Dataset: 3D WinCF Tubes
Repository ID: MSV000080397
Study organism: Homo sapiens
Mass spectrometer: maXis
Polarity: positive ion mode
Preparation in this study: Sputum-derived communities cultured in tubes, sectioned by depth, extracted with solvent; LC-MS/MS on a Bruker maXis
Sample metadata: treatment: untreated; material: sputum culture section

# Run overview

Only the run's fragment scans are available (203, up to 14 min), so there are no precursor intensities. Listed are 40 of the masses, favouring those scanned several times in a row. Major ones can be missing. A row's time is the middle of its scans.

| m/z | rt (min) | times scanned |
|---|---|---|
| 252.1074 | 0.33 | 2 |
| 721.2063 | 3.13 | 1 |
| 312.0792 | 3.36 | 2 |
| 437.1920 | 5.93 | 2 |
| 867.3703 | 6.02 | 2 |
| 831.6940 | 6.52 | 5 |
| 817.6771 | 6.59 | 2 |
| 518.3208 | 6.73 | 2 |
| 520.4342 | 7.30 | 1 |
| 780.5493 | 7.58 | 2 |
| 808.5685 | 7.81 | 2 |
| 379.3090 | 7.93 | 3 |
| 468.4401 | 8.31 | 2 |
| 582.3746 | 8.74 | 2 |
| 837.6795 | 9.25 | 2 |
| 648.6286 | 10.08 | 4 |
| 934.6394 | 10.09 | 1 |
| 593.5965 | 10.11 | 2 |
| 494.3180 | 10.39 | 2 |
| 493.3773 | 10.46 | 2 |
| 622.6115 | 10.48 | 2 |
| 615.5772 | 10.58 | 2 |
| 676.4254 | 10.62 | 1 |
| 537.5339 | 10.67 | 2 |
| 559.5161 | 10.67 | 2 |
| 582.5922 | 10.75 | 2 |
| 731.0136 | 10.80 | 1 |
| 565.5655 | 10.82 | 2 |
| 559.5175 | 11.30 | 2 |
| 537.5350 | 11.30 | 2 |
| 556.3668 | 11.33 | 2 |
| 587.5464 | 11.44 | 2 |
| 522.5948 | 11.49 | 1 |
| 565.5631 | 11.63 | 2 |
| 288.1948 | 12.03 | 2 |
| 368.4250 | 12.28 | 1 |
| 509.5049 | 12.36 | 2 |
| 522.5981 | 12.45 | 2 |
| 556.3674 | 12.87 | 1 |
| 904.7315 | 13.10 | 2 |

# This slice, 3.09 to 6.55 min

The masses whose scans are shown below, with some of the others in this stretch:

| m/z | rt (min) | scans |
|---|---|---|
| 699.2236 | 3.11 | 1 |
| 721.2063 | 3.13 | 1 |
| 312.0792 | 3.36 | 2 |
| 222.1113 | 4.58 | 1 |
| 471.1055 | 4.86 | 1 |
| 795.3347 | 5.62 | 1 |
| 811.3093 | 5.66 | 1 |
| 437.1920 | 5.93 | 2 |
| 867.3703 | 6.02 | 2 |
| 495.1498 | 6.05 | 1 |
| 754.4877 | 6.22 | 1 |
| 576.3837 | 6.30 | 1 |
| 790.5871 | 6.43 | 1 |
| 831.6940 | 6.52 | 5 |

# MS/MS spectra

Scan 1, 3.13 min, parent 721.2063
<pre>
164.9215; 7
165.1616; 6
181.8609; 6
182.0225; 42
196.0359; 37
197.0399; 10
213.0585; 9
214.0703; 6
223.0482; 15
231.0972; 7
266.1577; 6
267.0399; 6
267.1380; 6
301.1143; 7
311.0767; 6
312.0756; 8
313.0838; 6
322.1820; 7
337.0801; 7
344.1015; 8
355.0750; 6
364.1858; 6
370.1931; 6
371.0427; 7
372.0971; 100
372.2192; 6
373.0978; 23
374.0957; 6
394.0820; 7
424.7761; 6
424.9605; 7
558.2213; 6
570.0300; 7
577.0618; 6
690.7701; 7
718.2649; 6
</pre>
Ion formula probably C32H38N6NaO8S2+.

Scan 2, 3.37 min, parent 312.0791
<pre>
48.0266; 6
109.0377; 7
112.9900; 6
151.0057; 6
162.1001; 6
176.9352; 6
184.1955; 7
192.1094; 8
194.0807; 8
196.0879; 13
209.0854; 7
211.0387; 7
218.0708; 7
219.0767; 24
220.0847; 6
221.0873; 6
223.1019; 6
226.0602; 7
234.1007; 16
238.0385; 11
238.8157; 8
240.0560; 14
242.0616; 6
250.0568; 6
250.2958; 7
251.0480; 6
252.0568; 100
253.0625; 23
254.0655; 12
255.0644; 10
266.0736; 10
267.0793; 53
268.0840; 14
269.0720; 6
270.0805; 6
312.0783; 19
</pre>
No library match. No confident formula. Neutral losses: CH2O2 to 266.0736, C2H4O2 to 252.0568.

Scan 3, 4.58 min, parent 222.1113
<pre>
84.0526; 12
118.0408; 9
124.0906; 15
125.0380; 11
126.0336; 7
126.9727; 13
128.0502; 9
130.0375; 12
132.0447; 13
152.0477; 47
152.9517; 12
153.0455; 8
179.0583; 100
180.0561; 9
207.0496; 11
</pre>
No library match. Formula candidates: C12H16NO3+, score 0.51. If right, neutral C12H15NO3, [M+H]+. Under C12H16NO3+: assigned product ions: 152.0477 C11H6N+, 132.0447 C8H6NO+, 128.0502 C9H6N+.

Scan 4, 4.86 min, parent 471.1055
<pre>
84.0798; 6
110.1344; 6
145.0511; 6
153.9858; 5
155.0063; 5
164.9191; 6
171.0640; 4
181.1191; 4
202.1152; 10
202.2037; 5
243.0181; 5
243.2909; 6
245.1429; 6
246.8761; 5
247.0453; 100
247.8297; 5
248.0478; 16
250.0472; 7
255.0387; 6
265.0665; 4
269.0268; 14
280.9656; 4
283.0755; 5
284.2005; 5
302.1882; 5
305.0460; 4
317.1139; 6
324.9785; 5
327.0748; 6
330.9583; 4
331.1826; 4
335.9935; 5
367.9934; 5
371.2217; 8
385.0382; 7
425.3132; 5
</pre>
Tentatively phenazine-1-carboxylic acid, O=C(O)c1cccc2nc3ccccc3nc12 or a related isomer (C13H8N2O2, [2M+Na]+). Another ion of the same compound would help confirm this.
Fragment ions:
- 283.0755 = C20H11O2+
- 269.0268 = C10H6N4NaO4+
- 155.0063 = C3H4N2NaO4+
- 145.0511 = C7H5N4+

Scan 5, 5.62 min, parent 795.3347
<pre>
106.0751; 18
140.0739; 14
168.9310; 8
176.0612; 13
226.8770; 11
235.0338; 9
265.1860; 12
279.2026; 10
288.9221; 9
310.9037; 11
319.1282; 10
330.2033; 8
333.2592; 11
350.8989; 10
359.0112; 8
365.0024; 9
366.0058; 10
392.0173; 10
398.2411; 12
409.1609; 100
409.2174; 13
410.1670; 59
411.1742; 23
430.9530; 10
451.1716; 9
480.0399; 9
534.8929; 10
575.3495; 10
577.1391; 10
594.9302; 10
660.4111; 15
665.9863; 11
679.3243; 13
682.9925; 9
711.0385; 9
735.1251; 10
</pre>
Ion formula probably C44H52NaO12+. Another ion of the same compound would help confirm this.
Fragment ions:
- 333.2592 = C25H33+
- 319.1282 = C19H20NaO3+
- 235.0338 = C13H8NaO3+

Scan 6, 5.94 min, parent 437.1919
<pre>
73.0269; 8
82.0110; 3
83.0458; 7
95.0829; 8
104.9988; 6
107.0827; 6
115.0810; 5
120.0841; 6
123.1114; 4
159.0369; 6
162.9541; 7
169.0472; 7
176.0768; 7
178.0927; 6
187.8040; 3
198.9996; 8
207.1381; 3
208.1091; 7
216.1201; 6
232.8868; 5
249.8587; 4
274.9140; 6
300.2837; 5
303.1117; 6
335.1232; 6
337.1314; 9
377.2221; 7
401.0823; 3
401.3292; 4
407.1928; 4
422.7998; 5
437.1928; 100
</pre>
Ion formula probably C24H30NaO6+. A better scan would help confirm this.

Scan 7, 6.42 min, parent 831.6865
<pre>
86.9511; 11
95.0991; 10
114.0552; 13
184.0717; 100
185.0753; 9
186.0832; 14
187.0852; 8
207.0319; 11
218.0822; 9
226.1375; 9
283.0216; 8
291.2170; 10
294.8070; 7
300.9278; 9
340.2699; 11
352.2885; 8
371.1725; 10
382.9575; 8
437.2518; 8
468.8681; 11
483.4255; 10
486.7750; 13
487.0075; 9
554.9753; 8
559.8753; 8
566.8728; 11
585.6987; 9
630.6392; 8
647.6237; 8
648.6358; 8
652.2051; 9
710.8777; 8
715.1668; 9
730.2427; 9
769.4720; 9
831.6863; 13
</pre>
Ion formula probably C47H96N2O7P+.
Fragment ions:
- 831.6863 = precursor
- 218.0822 = C12H12NO3+
- 184.0717 = C5H15NO4P+
- 114.0552 = C5H8NO2+

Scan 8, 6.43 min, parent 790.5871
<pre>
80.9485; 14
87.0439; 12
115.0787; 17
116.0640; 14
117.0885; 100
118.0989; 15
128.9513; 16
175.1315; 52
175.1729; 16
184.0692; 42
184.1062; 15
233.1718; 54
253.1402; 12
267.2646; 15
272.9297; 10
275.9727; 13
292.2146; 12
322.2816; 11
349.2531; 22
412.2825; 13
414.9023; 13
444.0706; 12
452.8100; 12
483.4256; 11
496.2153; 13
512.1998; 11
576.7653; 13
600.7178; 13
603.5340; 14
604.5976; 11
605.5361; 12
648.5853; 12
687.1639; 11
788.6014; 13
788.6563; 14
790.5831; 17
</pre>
Ion formula probably C39H84NO14+. The call may need more than this one scan. Some main peaks are unassigned, so the spectrum may be mixed.

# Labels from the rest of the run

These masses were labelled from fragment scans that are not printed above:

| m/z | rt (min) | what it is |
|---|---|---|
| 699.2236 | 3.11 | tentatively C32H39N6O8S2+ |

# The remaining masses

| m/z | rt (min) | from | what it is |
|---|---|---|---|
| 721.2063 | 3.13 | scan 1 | tentatively C32H38N6NaO8S2+ |
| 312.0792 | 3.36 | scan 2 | no label |
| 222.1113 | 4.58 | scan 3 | no label |
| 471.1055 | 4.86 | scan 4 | tentatively phenazine-1-carboxylic acid or an isomer, C13H8N2O2 [2M+Na]+ |
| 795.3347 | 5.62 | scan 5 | tentatively C44H52NaO12+ |
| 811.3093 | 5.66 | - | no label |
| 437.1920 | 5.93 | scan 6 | tentatively C24H30NaO6+ |
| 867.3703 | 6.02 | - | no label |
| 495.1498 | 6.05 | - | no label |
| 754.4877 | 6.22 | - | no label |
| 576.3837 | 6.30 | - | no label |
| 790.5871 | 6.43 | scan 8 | tentatively C39H84NO14+ (the spectrum may be mixed) |
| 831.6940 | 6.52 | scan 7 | tentatively C47H96N2O7P+ |